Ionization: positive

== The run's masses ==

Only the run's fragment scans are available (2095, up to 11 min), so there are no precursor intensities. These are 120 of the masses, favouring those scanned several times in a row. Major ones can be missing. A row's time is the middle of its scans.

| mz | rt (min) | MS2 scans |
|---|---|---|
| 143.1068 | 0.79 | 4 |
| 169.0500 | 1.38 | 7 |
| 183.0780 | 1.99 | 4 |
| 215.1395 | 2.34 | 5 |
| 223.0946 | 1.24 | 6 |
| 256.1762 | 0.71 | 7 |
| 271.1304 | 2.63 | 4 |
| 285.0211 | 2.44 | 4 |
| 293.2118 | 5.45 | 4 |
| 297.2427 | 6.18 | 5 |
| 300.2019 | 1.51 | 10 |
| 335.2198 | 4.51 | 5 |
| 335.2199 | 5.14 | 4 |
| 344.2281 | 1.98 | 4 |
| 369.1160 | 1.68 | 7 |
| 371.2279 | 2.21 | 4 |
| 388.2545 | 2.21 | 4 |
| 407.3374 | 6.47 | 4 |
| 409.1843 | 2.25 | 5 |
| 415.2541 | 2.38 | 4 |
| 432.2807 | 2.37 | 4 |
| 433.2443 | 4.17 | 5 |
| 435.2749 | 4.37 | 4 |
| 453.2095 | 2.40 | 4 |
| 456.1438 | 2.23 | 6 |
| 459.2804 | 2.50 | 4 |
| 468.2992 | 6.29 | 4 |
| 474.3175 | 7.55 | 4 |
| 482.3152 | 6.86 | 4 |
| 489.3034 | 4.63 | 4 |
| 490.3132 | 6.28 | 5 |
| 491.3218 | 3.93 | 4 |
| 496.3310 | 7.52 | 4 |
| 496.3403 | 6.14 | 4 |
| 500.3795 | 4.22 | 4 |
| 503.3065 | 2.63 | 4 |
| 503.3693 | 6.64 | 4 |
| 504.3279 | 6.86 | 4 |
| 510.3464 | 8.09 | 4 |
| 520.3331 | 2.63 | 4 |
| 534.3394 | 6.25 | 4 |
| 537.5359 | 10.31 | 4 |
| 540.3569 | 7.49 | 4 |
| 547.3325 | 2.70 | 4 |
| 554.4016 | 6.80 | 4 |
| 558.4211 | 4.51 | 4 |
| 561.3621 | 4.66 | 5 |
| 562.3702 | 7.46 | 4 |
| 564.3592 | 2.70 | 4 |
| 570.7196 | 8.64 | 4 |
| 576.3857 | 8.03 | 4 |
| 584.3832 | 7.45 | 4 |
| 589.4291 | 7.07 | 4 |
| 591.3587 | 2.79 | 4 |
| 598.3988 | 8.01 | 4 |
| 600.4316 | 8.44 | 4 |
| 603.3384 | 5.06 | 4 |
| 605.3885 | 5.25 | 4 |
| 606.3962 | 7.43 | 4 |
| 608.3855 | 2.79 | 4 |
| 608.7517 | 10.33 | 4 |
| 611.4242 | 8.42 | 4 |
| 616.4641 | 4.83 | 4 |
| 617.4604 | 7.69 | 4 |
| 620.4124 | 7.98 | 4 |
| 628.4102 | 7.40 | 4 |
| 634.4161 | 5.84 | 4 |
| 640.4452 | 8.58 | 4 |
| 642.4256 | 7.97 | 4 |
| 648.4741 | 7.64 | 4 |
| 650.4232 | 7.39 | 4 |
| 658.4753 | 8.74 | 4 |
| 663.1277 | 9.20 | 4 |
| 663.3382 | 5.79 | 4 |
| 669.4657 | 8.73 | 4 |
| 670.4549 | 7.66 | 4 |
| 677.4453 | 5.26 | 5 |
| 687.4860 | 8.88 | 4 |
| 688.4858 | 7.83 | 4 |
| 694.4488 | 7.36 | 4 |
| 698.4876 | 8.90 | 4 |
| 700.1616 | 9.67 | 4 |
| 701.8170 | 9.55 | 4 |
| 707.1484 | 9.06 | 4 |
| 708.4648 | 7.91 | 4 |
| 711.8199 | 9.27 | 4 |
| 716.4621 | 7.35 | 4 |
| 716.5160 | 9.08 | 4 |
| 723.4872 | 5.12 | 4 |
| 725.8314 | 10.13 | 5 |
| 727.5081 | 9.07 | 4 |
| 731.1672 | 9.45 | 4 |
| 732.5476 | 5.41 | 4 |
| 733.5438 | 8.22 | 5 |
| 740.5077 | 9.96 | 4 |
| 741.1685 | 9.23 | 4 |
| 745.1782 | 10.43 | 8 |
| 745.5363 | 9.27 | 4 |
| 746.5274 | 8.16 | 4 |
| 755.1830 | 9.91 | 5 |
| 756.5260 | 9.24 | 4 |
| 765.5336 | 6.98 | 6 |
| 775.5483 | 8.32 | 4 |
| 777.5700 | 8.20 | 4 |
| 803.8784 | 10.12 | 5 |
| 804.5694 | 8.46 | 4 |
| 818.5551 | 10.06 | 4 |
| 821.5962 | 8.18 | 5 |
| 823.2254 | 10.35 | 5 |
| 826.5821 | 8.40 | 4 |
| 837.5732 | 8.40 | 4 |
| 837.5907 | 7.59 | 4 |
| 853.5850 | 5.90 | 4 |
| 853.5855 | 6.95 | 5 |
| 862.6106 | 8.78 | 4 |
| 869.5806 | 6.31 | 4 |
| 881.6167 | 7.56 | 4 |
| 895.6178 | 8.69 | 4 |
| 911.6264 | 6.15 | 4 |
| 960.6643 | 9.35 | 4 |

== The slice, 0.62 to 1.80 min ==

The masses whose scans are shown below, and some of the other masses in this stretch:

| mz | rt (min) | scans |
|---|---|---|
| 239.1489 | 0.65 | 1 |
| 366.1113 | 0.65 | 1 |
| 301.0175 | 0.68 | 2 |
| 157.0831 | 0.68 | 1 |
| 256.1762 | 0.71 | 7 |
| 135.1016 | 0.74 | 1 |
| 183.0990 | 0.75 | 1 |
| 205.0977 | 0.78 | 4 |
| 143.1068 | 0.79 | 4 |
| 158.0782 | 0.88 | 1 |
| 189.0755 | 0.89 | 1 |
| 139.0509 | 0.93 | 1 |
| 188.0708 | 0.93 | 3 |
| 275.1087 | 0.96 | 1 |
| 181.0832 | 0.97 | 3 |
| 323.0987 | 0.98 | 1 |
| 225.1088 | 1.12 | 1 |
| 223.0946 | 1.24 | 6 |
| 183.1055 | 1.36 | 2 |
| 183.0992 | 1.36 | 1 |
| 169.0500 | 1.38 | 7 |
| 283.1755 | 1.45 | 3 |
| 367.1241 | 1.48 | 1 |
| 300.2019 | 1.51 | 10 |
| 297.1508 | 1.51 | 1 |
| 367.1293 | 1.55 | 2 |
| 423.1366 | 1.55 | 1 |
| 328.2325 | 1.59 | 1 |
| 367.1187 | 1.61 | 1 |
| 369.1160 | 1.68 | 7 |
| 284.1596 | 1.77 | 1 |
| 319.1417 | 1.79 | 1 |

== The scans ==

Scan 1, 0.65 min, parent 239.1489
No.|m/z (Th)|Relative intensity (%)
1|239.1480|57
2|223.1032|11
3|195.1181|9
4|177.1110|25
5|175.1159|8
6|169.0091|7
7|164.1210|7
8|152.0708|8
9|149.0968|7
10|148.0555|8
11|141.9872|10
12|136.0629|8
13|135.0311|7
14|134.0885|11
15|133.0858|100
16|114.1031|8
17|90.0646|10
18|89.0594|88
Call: Tentatively pentaethylene glycol, OCCOCCOCCOCCOCCO or a related isomer (C10H22O6, [M+H]+). A better scan would help confirm this.
Chance of each structure for C10H22O6 [M+H]+:
  46% pentaethylene glycol, OCCOCCOCCOCCOCCO
  54% something else
Annotated peaks:
  89.0594 C4H9O2+
  133.0858 C6H13O3+
  149.0968 C10H13O+
  177.1110 C8H17O4+
  239.1480 C10H23O6+ (precursor)

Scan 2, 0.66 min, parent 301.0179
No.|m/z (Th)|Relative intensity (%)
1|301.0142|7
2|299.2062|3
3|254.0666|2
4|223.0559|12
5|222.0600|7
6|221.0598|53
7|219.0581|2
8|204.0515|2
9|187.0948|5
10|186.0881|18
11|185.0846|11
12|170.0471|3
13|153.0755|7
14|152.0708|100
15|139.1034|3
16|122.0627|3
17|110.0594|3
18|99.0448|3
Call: Mass differences fit SO3 to 221.0598.

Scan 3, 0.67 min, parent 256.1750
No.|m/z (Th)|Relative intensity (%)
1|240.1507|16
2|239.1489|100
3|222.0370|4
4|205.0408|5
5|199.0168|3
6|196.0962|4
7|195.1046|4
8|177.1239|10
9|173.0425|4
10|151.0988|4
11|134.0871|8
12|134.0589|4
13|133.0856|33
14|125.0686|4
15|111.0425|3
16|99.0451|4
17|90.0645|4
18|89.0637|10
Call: Appears at about the same time as scan 1, and the two masses fit one molecule, C10H22O6, as [M+H]+ there and [M+NH4]+ here. That would make the ion C10H26NO6+.
Chance of each structure for C10H22O6 [M+NH4]+:
  16% pentaethylene glycol, OCCOCCOCCOCCOCCO
  84% something else
Annotated peaks:
  133.0856 C6H13O3+
  239.1489 C10H23O6+

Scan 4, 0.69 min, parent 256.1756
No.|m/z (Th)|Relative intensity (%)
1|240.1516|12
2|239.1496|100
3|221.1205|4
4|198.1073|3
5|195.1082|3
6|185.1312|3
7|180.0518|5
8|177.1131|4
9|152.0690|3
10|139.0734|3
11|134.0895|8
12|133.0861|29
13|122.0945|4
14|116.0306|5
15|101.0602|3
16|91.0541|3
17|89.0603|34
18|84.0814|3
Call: Elutes with scan 1, and together they fit one molecule, C10H22O6, as [M+H]+ there and [M+NH4]+ here. So this ion is probably C10H26NO6+.
Chance of each structure for C10H22O6 [M+NH4]+:
  16% pentaethylene glycol, OCCOCCOCCOCCOCCO
  84% something else
Annotated peaks:
  89.0603 C4H9O2+
  133.0861 C6H13O3+
  239.1496 C10H23O6+

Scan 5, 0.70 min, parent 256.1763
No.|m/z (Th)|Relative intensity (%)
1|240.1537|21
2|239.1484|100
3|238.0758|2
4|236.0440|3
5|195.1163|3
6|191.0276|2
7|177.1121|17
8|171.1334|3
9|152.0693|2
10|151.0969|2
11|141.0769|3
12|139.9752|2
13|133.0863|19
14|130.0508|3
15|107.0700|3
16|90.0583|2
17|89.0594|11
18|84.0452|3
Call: Comes out with scan 1, and the two masses fit one molecule, C10H22O6, as [M+H]+ there and [M+NH4]+ here. [M+NH4]+ of C10H22O6, probably pentaethylene glycol, OCCOCCOCCOCCOCCO.
Chance of each structure for C10H22O6 [M+NH4]+:
  89% pentaethylene glycol, OCCOCCOCCOCCOCCO
  11% something else
Annotated peaks:
  89.0594 C4H9O2+ (*CCOCCO)
  133.0863 C6H13O3+ (*CCOCCOCCO)
  177.1121 C8H17O4+ (*CCOCCOCCOCCO)
  239.1484 C10H23O6+

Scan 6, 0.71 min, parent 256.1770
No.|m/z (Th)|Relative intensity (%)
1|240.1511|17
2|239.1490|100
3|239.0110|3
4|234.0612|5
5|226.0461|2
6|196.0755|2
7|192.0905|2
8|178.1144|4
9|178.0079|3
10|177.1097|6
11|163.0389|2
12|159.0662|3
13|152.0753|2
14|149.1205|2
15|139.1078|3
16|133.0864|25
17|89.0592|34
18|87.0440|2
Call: Elutes with scan 1, and together they fit one molecule, C10H22O6, as [M+H]+ there and [M+NH4]+ here. Going by this scan only: Mass differences fit NH3 to 239.1490.

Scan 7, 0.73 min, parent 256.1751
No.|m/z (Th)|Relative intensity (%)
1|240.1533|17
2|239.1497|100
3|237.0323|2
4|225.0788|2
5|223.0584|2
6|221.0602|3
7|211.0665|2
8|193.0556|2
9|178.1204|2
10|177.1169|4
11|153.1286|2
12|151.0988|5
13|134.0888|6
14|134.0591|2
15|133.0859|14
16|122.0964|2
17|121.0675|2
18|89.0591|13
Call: Comes out with scan 1, and together they fit one molecule, C10H22O6, as [M+H]+ there and [M+NH4]+ here. That would make the ion C10H26NO6+.

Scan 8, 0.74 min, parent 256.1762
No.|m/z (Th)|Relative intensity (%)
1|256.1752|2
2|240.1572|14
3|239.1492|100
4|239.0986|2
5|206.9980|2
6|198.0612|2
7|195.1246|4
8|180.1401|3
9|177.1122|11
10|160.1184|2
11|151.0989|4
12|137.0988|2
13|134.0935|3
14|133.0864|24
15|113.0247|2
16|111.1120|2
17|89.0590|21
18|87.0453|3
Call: Comes out with scan 1, and the two masses fit one molecule, C10H22O6, as [M+H]+ there and [M+NH4]+ here. [M+NH4]+ of C10H22O6, probably pentaethylene glycol, OCCOCCOCCOCCOCCO. Likely class: Organooxygen compounds.
Chance of each structure for C10H22O6 [M+NH4]+:
  87% pentaethylene glycol, OCCOCCOCCOCCOCCO
  13% something else
Annotated peaks:
  89.0590 C4H9O2+ (*CCOCCO)
  133.0864 C6H13O3+ (*CCOCCOCCO)
  177.1122 C8H17O4+ (*CCOCCOCCOCCO)
  239.1492 C10H23O6+
  256.1752 C10H26NO6+ (precursor)

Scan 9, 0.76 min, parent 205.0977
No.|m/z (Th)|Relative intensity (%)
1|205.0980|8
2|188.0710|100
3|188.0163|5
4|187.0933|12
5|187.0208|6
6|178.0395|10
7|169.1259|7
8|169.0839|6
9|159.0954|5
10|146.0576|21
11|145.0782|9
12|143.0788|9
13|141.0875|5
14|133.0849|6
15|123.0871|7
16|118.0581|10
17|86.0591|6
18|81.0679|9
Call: Ion C11H13N2O2+, likely [M+H]+ of C11H12N2O2; structure open. A better scan would help confirm this.
Chance of each structure for C11H12N2O2 [M+H]+:
  13% 2-(1H-indol-3-ylmethylamino)acetic acid, O=C(O)CNCc1c[nH]c2ccccc12
  11% Tryptophan, NC(Cc1c[nH]c2ccccc12)C(=O)O
  76% something else
Annotated peaks:
  86.0591 C4H8NO+
  188.0710 C11H10NO2+
  205.0980 C11H13N2O2+ (precursor)

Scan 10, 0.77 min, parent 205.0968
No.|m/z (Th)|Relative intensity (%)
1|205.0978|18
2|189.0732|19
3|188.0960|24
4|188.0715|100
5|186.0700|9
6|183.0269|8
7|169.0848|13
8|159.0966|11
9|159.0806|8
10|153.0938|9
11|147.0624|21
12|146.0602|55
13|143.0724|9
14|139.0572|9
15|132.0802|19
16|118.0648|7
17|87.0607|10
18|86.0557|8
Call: Composition C11H13N2O2+; not identified further. A better scan would help confirm this.

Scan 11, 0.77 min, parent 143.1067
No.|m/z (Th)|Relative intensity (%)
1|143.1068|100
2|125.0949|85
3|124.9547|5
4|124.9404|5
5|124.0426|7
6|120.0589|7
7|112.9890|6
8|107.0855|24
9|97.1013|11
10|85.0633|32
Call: Ion C8H15O2+, likely [M+H]+ of C8H14O2; structure open. A better scan would help confirm this.
Chance of each structure for C8H14O2 [M+H]+:
  11% gamma-Octanolactone, CCCCC1CCC(=O)O1
  4% 4,6-dimethyloxepan-2-one, CC1COC(=O)CC(C)C1
  3% 2,2,5,5-tetramethyloxolan-3-one, CC1(C)CC(=O)C(C)(C)O1
  3% 4-hydroxy-6-methylhept-3-en-2-one, CC(=O)C=C(O)CC(C)C
  79% something else
Annotated peaks:
  97.1013 C7H13+
  107.0855 C8H11+
  125.0949 C8H13O+
  143.1068 C8H15O2+ (precursor)

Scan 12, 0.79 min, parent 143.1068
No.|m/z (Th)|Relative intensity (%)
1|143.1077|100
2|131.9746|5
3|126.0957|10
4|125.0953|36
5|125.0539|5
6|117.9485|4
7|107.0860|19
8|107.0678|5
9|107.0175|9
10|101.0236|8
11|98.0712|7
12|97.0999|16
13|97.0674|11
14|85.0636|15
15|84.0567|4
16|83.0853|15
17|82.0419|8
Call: Composition C8H15O2+; not identified further. A better scan would help confirm this.

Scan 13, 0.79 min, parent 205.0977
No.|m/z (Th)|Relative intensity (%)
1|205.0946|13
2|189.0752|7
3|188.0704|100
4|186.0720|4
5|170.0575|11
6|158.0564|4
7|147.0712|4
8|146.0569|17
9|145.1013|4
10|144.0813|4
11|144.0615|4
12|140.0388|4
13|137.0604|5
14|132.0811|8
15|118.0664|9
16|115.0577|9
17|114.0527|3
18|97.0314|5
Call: [M+H]+ of C11H12N2O2, probably Tryptophan, NC(Cc1c[nH]c2ccccc12)C(=O)O. A better scan would help confirm this.
Chance of each structure for C11H12N2O2 [M+H]+:
  87% Tryptophan, NC(Cc1c[nH]c2ccccc12)C(=O)O
  13% something else
Annotated peaks:
  132.0811 C9H10N+ (*Cc1c[nH]c2ccccc12)
  137.0604 C8H9O2+
  144.0813 C10H10N+
  188.0704 C11H10NO2+
  205.0946 C11H13N2O2+ (precursor)

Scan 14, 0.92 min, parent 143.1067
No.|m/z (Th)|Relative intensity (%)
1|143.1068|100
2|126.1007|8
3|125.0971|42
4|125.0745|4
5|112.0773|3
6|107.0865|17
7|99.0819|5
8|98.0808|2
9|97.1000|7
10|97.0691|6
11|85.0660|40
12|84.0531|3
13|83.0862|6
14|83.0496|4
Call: Composition C8H15O2+; not identified further. A better scan would help confirm this.

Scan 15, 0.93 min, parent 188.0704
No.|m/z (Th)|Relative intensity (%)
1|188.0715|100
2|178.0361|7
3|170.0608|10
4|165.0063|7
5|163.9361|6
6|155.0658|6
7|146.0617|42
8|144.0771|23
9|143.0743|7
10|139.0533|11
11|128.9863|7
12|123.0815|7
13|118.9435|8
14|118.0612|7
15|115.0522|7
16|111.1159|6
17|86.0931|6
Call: Composition C11H10NO2+; not identified further.

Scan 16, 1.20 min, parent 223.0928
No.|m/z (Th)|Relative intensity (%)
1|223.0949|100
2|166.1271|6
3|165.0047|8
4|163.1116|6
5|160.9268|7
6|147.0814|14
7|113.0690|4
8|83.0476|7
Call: Best ion formula, uncertain: C10H16NaO4+. A better scan would help confirm this.

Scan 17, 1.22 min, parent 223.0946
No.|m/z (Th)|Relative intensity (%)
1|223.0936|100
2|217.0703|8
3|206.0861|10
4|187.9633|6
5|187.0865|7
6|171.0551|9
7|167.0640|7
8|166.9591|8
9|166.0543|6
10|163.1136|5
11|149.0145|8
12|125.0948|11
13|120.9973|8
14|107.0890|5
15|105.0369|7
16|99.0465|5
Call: Best ion formula, uncertain: C10H16NaO4+. A better scan would help confirm this.

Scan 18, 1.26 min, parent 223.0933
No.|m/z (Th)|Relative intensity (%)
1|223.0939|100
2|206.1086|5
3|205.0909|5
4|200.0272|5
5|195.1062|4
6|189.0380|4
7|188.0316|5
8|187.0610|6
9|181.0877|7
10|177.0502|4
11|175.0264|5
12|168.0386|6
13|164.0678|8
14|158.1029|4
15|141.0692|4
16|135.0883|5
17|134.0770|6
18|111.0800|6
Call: Best ion formula, uncertain: C10H16NaO4+. A better scan would help confirm this.

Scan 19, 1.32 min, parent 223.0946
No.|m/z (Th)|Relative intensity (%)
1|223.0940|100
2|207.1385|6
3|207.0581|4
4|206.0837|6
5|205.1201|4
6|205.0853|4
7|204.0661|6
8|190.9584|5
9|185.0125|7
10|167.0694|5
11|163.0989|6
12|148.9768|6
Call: Best ion formula, uncertain: C10H16NaO4+. A better scan would help confirm this.

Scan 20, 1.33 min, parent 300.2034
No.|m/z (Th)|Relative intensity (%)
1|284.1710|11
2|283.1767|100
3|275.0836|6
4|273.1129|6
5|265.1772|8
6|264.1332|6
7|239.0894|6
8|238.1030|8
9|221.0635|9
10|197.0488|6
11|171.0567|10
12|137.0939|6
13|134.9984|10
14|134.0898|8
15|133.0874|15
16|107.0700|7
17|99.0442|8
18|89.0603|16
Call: Mass differences fit NH3 to 283.1767. Low-mass fragments fit 107.0700 C4H11O3+, 99.0442 C5H7O2+.

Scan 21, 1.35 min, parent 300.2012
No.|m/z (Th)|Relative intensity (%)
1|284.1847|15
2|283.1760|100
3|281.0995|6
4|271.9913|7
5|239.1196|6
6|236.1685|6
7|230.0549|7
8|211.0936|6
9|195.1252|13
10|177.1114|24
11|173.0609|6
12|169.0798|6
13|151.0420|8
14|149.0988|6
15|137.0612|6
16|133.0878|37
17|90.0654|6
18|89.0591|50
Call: Best ion formula, uncertain: C12H30NO7+.

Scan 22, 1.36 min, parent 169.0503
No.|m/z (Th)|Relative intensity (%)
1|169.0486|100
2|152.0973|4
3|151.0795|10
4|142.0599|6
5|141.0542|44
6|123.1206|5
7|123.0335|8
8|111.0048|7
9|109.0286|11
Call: [M+H]+ of C8H8O4; best candidate, uncertain: 2,6-Dimethoxyquinone, COC1=CC(=O)C=C(OC)C1=O. A better scan would help confirm this.
Chance of each structure for C8H8O4 [M+H]+:
  61% 2,6-Dimethoxyquinone, COC1=CC(=O)C=C(OC)C1=O
  7% 2,5-Dimethoxy-1,4-benzoquinone, COC1=CC(=O)C(OC)=CC1=O
  3% 3,5-dimethoxycyclohexa-3,5-diene-1,2-dione, COC1=CC(=O)C(=O)C(OC)=C1
  3% 4,5-dimethoxycyclohexa-3,5-diene-1,2-dione, COC1=CC(=O)C(=O)C=C1OC
  26% something else
Annotated peaks:
  109.0286 C6H5O2+
  141.0542 C7H9O3+
  169.0486 C8H9O4+ (precursor)

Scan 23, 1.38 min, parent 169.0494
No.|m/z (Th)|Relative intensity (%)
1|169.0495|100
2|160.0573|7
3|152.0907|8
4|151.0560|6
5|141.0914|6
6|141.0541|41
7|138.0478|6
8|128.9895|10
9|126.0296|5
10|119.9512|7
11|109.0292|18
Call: [M+H]+ of C8H8O4; best candidate, uncertain: 2,6-Dimethoxyquinone, COC1=CC(=O)C=C(OC)C1=O.
Chance of each structure for C8H8O4 [M+H]+:
  61% 2,6-Dimethoxyquinone, COC1=CC(=O)C=C(OC)C1=O
  6% (4-methoxy-6-oxocyclohexa-1,3-dien-1-yl) formate, COC1=CC=C(OC=O)C(=O)C1
  5% 3-methoxy-6-methylcyclohex-5-ene-1,2,4-trione, COC1C(=O)C=C(C)C(=O)C1=O
  28% something else
Annotated peaks:
  109.0292 C6H5O2+
  141.0541 C7H9O3+
  169.0495 C8H9O4+ (precursor)

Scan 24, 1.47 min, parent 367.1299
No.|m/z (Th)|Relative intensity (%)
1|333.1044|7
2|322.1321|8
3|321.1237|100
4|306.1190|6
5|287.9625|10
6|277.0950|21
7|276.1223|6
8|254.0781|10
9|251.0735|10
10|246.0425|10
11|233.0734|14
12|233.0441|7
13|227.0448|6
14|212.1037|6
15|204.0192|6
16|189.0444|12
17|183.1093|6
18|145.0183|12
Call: Best ion formula, uncertain: C20H19N2O5+. A better scan would help confirm this.
Annotated peaks:
  227.0448 C12H7N2O3+
  233.0441 C12H9O5+
  277.0950 C14H15NO5+•
  321.1237 C19H17N2O3+

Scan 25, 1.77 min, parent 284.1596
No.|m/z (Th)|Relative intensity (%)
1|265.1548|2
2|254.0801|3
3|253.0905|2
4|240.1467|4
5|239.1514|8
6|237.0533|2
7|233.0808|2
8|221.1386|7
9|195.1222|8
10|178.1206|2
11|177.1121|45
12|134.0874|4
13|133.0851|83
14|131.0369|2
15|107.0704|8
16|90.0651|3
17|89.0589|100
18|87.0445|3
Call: Formula candidates: C13H22N3O4+, score 0.09. Low-mass fragments fit 107.0704 C4H11O3+, 89.0589 C4H9O2+. Often a marker: 89.0589 (polyethylene glycol unit); isomers are possible.

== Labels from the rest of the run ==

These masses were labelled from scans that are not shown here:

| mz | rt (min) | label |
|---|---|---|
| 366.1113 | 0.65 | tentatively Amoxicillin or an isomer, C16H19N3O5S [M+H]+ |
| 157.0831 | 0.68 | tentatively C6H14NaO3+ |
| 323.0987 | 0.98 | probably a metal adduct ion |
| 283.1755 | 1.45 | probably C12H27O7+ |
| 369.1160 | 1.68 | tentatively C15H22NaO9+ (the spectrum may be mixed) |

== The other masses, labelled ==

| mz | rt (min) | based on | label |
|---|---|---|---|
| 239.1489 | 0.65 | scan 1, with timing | probably [M+H]+ of the molecule that gives 256.1762 (likely pentaethylene glycol), usually a lab contaminant |
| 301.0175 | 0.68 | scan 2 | not assigned |
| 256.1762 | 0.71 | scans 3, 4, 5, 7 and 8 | likely pentaethylene glycol, C10H22O6 [M+NH4]+, usually a lab contaminant |
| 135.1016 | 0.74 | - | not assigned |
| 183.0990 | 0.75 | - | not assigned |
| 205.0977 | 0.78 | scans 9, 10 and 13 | likely Tryptophan, C11H12N2O2 [M+H]+ |
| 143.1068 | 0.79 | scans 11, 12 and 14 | probably C8H14O2 [M+H]+ |
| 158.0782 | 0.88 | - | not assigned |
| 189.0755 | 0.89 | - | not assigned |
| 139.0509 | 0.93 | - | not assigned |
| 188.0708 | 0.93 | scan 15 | probably C11H10NO2+ |
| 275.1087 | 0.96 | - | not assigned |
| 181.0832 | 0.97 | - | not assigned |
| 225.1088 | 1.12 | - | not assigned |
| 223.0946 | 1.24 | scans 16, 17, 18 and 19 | tentatively C10H16NaO4+ |
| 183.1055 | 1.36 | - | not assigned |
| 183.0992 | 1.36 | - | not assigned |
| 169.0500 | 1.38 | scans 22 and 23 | tentatively 2,6-Dimethoxyquinone, C8H8O4 [M+H]+ |
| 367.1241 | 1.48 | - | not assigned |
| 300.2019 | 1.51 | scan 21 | tentatively C12H30NO7+ |
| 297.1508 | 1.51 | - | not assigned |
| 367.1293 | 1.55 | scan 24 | tentatively C20H19N2O5+ |
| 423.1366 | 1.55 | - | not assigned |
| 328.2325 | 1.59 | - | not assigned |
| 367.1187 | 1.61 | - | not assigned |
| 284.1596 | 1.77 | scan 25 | not assigned |
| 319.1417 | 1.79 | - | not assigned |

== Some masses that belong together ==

- At 0.71 min, 2 masses probably come from one molecule, likely pentaethylene glycol (C10H22O6), usually a lab contaminant: 256.1762 [M+NH4]+ and 239.1489 [M+H]+.